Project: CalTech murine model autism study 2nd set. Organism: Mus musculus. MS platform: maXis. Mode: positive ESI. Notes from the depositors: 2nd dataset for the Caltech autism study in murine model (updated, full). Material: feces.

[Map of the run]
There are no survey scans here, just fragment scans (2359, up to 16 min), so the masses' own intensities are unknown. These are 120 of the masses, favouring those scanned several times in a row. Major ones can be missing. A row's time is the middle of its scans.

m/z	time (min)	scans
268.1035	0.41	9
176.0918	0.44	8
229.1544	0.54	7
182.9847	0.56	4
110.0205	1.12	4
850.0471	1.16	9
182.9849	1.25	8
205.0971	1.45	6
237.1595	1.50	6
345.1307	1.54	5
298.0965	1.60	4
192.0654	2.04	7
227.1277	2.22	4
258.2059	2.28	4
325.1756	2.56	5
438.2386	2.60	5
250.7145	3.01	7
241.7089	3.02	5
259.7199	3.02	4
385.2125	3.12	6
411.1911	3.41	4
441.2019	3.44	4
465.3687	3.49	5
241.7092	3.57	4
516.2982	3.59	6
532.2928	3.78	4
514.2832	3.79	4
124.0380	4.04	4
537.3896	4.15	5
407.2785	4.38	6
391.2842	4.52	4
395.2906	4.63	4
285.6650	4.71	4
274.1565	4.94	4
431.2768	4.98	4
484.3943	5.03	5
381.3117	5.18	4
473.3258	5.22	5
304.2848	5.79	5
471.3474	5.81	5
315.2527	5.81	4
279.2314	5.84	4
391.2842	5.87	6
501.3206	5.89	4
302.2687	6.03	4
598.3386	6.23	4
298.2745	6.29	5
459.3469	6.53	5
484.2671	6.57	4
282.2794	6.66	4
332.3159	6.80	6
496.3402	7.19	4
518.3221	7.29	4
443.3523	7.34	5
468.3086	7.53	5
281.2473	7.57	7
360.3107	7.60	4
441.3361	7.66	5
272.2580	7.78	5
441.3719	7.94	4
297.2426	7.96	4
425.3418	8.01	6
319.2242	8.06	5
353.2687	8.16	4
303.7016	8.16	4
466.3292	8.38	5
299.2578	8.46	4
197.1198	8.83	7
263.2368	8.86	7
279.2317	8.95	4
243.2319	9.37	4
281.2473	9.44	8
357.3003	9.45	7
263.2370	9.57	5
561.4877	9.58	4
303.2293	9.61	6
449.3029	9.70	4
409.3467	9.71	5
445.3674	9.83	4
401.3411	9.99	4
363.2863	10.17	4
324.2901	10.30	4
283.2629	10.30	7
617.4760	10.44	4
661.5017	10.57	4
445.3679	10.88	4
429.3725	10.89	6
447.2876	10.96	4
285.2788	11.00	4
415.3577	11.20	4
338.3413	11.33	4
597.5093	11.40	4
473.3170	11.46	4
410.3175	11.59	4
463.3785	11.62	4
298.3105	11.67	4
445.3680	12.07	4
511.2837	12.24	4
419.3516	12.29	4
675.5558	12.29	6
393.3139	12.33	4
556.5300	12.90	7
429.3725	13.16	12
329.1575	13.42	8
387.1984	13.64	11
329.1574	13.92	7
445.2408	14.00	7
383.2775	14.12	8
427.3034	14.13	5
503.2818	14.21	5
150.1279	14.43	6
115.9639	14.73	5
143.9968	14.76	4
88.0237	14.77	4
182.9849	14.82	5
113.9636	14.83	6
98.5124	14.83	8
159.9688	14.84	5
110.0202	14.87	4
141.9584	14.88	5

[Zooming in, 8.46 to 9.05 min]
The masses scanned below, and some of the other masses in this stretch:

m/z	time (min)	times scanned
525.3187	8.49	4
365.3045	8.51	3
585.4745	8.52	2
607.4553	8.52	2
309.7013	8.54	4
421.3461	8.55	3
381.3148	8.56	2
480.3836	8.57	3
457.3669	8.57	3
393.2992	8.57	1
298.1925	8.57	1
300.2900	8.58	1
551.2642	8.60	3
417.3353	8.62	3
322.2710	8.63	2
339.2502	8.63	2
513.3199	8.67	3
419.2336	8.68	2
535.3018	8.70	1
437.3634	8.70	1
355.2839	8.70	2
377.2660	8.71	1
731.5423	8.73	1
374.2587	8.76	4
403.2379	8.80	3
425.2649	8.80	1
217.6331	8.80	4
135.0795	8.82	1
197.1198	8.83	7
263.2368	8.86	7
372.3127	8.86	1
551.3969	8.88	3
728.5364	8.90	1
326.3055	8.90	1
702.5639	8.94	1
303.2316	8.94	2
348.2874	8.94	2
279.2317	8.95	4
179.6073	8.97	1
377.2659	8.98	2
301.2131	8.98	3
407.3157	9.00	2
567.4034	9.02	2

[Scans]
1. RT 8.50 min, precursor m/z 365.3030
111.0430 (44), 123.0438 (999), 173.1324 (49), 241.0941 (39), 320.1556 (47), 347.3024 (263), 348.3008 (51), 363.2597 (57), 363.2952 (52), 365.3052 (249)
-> C23H41O3+; most likely C23H40O3 as [M+H]+. No structure assigned. This scan alone may not settle the call. Confidence 0.77.
Peak formulas, by exact mass: m/z 123.0438 C7H7O2+; m/z 173.1324 C13H17+; m/z 365.3052 precursor

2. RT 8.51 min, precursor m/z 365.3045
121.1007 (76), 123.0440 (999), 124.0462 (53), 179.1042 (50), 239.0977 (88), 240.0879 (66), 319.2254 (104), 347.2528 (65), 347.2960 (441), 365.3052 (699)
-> C23H41O3+; most likely C23H40O3 as [M+H]+. No structure assigned. Confidence 0.75.
Peak formulas, by exact mass: m/z 121.1007 C9H13+; m/z 123.0440 C7H7O2+; m/z 365.3052 precursor
Ranked candidates for C23H40O3 [M+H]+: 5-heptadecyl-4,6-dihydroxycyclohexa-2,4-dien-1-one, CCCCCCCCCCCCCCCCCC1=C(O)C=CC(=O)C1O, p=0.04; Hansfordiol A, CC(O)CCCCCCCCCCCCCCCc1cc(O)cc(O)c1, p=0.04; Isomahubannolide-23, C=C1OC(=O)C(=CCCCCCCCCCCCCCCCCC)C1O, p=0.04; not listed, p=0.88

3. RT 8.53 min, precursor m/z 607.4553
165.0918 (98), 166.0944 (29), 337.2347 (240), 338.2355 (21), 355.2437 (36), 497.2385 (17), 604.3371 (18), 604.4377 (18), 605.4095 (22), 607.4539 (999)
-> Tentative composition C34H64NaO7+.
Peak formulas, by exact mass: m/z 165.0918 C10H13O2+; m/z 337.2347 C18H34NaO4+; m/z 607.4539 precursor

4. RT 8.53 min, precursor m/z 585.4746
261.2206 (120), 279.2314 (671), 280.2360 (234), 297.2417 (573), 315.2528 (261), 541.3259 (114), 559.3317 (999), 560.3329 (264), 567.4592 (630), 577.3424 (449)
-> Tentative composition C34H65O7+.

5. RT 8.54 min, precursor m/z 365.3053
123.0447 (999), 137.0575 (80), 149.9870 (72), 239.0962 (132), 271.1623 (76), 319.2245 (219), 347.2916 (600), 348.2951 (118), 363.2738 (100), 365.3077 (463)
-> Tentative composition C23H41O3+.

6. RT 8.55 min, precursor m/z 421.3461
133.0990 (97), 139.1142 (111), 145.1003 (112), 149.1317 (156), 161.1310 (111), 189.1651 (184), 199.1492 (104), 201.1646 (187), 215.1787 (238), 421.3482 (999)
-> Composition C30H45O+; not identified further.

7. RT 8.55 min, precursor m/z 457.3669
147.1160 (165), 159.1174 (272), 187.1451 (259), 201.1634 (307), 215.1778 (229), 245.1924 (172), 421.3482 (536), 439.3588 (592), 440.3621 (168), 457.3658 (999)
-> Composition C30H49O3+; not identified further. This scan alone may not settle the call.

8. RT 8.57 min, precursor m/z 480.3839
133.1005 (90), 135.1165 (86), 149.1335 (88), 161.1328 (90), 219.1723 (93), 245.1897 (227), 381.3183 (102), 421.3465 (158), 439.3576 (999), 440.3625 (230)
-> Tentative composition C32H50NO2+. This ion alone may not settle the call. Confidence 0.59.
Peak formulas, by exact mass: m/z 133.1005 C10H13+; m/z 135.1165 C10H15+; m/z 161.1328 C12H17+; m/z 245.1897 C17H25O+; m/z 421.3465 C30H45O+ (C2H5NO lost); m/z 439.3576 C30H47O2+ (C2H3N lost)

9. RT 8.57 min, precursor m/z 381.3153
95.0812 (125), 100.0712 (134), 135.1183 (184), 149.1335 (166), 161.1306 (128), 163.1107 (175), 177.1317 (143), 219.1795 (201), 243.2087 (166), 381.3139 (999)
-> Tentative composition C27H41O+. This scan alone may not settle the call.

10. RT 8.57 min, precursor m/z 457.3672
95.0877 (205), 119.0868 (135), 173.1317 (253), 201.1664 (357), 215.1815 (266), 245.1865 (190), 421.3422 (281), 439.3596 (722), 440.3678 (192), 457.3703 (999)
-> Composition C30H49O3+; not identified further.

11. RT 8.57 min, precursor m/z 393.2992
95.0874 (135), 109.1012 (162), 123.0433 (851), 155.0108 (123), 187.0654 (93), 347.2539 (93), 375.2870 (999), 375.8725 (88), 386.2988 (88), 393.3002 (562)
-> C24H41O4+; most likely C24H40O4 as [M+H]+. No structure assigned.

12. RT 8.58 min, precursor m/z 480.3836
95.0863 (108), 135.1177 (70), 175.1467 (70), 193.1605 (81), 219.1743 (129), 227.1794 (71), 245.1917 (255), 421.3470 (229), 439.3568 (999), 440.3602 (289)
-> Tentative formulas, best first: C32H50NO2+ 0.32. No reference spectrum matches.

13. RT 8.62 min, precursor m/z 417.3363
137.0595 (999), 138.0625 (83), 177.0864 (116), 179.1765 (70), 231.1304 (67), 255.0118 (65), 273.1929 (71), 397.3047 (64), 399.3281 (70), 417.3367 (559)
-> Composition C27H45O3+; not identified further. Confidence 0.98.
Peak formulas, by exact mass: m/z 137.0595 C8H9O2+; m/z 417.3367 precursor

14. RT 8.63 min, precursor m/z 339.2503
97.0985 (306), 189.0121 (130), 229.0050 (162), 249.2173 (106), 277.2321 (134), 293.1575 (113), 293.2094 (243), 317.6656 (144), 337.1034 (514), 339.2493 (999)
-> Composition C18H36NaO4+; not identified further. This ion alone may not settle the call. Some main peaks are unassigned, so the spectrum may be mixed.

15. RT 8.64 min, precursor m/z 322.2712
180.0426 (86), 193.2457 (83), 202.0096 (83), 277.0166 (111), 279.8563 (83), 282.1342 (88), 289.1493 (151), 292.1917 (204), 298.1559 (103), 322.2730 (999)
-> Composition C18H37NNaO2+; not identified further. This ion alone may not settle the call.

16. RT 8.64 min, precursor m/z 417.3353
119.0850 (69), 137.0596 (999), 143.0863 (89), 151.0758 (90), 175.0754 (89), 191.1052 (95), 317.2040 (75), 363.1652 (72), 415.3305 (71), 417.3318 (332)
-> Composition C27H45O3+; not identified further. Confidence 0.92.
Peak formulas, by exact mass: m/z 119.0850 C9H11+; m/z 137.0596 C8H9O2+; m/z 143.0863 C11H11+; m/z 151.0758 C9H11O2+; m/z 175.0754 C11H11O2+; m/z 417.3318 precursor

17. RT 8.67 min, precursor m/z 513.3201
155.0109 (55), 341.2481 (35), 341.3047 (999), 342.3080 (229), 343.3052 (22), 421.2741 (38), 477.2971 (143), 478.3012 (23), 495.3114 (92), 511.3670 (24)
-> Likely the lipid LPG 18:0 (C24H49O9P, [M+H]+). Confidence 0.75.
Peak formulas, by exact mass: m/z 155.0109 C3H8O5P+; m/z 341.3047 C21H41O3+; m/z 477.2971 C24H46O7P+ (2 H2O lost)

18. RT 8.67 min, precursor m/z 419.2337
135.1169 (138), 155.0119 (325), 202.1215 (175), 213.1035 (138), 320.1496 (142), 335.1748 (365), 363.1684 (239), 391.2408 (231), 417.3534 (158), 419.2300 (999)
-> Low-mass fragments fit 135.1169 C10H15+. Formula: undetermined. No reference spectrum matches.

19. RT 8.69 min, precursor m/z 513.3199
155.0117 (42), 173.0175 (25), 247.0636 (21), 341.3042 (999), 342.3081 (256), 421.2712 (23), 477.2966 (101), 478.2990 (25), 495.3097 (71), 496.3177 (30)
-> Likely the lipid LPG 18:0 (C24H49O9P, [M+H]+). Confidence 0.76.
Peak formulas, by exact mass: m/z 341.3042 C21H41O3+; m/z 477.2966 C24H46O7P+ (2 H2O lost); m/z 495.3097 C24H48O8P+ (H2O lost)

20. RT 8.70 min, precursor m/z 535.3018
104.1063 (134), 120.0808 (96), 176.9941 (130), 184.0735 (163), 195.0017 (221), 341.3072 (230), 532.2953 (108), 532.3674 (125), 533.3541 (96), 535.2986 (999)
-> Comes out with scan 17, and the two masses fit one molecule, C24H49O9P, as [M+H]+ there and [M+Na]+ here. Going by this scan only: Low-mass fragments fit 120.0808 C8H10N+. Formula: undetermined. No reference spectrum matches.

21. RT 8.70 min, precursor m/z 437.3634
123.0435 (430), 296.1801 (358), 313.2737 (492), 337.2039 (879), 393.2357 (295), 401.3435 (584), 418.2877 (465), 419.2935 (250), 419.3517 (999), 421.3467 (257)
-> Tentative composition C27H49O4+. Some main peaks are unassigned, so the spectrum may be mixed.

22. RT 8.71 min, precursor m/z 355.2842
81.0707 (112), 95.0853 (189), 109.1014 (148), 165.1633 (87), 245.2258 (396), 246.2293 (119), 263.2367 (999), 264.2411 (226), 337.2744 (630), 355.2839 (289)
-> MG 18:2, C21H38O4, [M+H]+ (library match). (monoacylglycerol).
Peak formulas, by exact mass: m/z 81.0707 C6H9+; m/z 95.0853 C7H11+; m/z 109.1014 C8H13+; m/z 165.1633 C12H21+; m/z 245.2258 C18H29+; m/z 263.2367 C18H31O+ (C3H8O3 lost); m/z 337.2744 C21H37O3+ (H2O lost); m/z 355.2839 precursor

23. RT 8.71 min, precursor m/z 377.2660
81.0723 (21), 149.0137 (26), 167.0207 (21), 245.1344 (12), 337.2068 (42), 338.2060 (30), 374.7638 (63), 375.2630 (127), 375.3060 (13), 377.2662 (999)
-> Appears at about the same time as scan 22, and together they fit one molecule, C21H38O4, as [M+H]+ there and [M+Na]+ here. That would make the ion C21H38NaO4+.

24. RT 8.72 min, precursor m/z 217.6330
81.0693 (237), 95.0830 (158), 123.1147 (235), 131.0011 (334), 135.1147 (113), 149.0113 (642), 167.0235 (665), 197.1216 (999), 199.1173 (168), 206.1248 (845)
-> Formula: undetermined. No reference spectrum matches.

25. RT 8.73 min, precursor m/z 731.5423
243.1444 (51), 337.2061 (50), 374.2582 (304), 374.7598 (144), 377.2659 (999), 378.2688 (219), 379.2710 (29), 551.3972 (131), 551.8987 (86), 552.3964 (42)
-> Comes out with scan 22, and together they fit one molecule, C21H38O4, as [M+H]+ there and [2M+Na]+ here. The ion is then C42H76NaO8+.
Peak formulas, by exact mass: m/z 377.2659 C21H38NaO4+

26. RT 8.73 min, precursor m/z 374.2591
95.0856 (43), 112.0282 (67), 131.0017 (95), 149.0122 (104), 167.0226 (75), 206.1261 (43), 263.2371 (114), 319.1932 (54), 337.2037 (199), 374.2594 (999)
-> Low-mass fragments fit 95.0856 C7H11+. Formula: undetermined. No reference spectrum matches.

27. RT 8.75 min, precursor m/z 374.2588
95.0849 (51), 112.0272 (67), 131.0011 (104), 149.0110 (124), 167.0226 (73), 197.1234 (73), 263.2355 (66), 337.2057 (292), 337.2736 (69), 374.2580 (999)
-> Low-mass fragments fit 95.0849 C7H11+. Formula: undetermined. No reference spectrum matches.

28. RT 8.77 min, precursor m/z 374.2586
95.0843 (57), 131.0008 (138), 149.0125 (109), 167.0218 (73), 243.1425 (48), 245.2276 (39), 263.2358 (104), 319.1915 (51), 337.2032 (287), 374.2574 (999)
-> Formula: undetermined. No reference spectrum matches.

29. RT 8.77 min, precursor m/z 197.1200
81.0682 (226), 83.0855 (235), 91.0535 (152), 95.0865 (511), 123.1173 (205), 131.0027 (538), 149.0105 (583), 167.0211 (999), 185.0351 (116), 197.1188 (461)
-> Formula: undetermined. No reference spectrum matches.

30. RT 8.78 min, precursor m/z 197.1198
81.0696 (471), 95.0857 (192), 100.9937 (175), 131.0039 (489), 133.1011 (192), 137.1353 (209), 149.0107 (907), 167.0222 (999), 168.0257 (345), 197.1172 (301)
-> Formula: undetermined. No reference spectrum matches.

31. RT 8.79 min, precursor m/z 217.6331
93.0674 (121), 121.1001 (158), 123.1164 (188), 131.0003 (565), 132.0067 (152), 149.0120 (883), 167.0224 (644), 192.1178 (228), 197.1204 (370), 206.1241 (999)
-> Formula: undetermined. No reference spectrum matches.

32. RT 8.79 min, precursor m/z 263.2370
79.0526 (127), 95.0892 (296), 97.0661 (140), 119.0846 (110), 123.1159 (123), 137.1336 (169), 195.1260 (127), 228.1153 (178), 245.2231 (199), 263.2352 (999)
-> Formula: undetermined. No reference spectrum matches.

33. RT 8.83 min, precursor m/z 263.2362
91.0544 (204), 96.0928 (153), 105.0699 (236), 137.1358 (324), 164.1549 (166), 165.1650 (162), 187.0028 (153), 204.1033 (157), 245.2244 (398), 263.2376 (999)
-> Tentative composition C18H31O+.

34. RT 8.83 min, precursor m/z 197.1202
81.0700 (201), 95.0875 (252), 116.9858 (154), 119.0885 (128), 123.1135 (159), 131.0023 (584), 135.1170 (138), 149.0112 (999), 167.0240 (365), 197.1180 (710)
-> Formula: undetermined. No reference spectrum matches.

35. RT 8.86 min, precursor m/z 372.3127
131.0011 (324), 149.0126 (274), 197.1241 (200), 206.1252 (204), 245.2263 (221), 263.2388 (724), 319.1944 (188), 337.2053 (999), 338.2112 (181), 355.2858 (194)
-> Neutral losses: NH3 to 355.2858. Formula: undetermined. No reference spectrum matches.

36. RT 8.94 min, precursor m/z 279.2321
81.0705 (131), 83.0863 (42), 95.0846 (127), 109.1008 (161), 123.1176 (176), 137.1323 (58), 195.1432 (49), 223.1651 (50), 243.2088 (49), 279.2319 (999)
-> Composition C18H31O2+; not identified further. Confidence 1.00. Likely class: Fatty Acyls. Possibly formed in the source.
Peak formulas, by exact mass: m/z 81.0705 C6H9+; m/z 83.0863 C6H11+; m/z 95.0846 C7H11+; m/z 109.1008 C8H13+; m/z 123.1176 C9H15+; m/z 137.1323 C10H17+; m/z 279.2319 precursor

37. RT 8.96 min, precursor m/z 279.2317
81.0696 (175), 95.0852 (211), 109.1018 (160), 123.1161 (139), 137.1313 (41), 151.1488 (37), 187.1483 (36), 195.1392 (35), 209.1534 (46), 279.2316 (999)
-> Composition C18H31O2+; not identified further. Confidence 1.00. Likely class: Fatty Acyls. Possibly formed in the source.
Peak formulas, by exact mass: m/z 81.0696 C6H9+; m/z 95.0852 C7H11+; m/z 109.1018 C8H13+; m/z 123.1161 C9H15+; m/z 151.1488 C11H19+; m/z 209.1534 C13H21O2+ (C5H10 lost); m/z 279.2316 precursor

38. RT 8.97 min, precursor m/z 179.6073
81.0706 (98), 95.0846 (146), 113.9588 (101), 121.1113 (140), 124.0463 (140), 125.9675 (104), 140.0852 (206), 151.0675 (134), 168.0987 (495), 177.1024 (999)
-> Formula: undetermined. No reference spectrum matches.

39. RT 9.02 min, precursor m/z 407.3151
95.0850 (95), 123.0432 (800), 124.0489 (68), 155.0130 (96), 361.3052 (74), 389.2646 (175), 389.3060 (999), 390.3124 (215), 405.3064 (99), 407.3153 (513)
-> Tentative composition C25H43O4+. This scan alone may not settle the call. Confidence 0.88.
Peak formulas, by exact mass: m/z 95.0850 C7H11+; m/z 123.0432 C7H7O2+; m/z 389.3060 C25H41O3+ (H2O lost); m/z 390.3124 C25H42O3+•; m/z 407.3153 precursor

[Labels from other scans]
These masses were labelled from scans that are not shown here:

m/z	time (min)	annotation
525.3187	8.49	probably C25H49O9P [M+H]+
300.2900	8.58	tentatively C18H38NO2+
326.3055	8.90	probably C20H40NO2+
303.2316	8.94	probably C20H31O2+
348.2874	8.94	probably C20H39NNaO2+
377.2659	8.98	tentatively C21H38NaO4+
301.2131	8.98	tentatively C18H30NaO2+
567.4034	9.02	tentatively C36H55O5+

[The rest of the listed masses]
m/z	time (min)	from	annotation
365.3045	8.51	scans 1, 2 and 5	probably C23H40O3 [M+H]+
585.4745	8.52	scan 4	tentatively C34H65O7+
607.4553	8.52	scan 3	tentatively C34H64NaO7+
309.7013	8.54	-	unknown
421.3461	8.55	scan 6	probably C30H45O+
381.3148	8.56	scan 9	tentatively C27H41O+
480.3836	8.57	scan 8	tentatively C32H50NO2+
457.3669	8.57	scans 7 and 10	probably C30H49O3+
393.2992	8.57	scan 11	probably C24H40O4 [M+H]+
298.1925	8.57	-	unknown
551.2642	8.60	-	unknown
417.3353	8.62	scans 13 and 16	C27H45O3+
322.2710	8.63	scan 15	probably C18H37NNaO2+
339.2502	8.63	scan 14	probably C18H36NaO4+ (the spectrum may be mixed)
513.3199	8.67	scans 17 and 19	likely LPG 18:0, C24H49O9P [M+H]+
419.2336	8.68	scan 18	unknown
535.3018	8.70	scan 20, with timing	probably [M+Na]+ of the molecule that gives 513.3199 (likely LPG 18:0)
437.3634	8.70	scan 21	tentatively C27H49O4+ (the spectrum may be mixed)
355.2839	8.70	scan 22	putatively MG 18:2, C21H38O4 [M+H]+
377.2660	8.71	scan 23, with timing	probably [M+Na]+ of the molecule that gives 355.2839 (putatively MG 18:2)
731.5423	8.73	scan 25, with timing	probably [2M+Na]+ of the molecule that gives 355.2839 (putatively MG 18:2)
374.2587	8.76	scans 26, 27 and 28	unknown
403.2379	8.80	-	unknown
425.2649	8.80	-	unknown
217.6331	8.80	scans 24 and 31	unknown
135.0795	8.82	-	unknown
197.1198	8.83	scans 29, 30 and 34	unknown
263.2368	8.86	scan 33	tentatively C18H31O+
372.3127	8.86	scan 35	unknown
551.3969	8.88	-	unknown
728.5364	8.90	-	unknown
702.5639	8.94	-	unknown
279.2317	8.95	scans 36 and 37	C18H31O2+
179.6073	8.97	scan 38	unknown
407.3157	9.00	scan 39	tentatively C25H43O4+

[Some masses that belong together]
- At 8.67 min, 2 masses probably come from one molecule, likely LPG 18:0 (C24H49O9P): 513.3199 [M+H]+ and 535.3018 [M+Na]+.
- At 8.70 min, 3 masses probably come from one molecule, putatively MG 18:2 (C21H38O4): 355.2839 [M+H]+, 377.2660 [M+Na]+ and 731.5423 [2M+Na]+.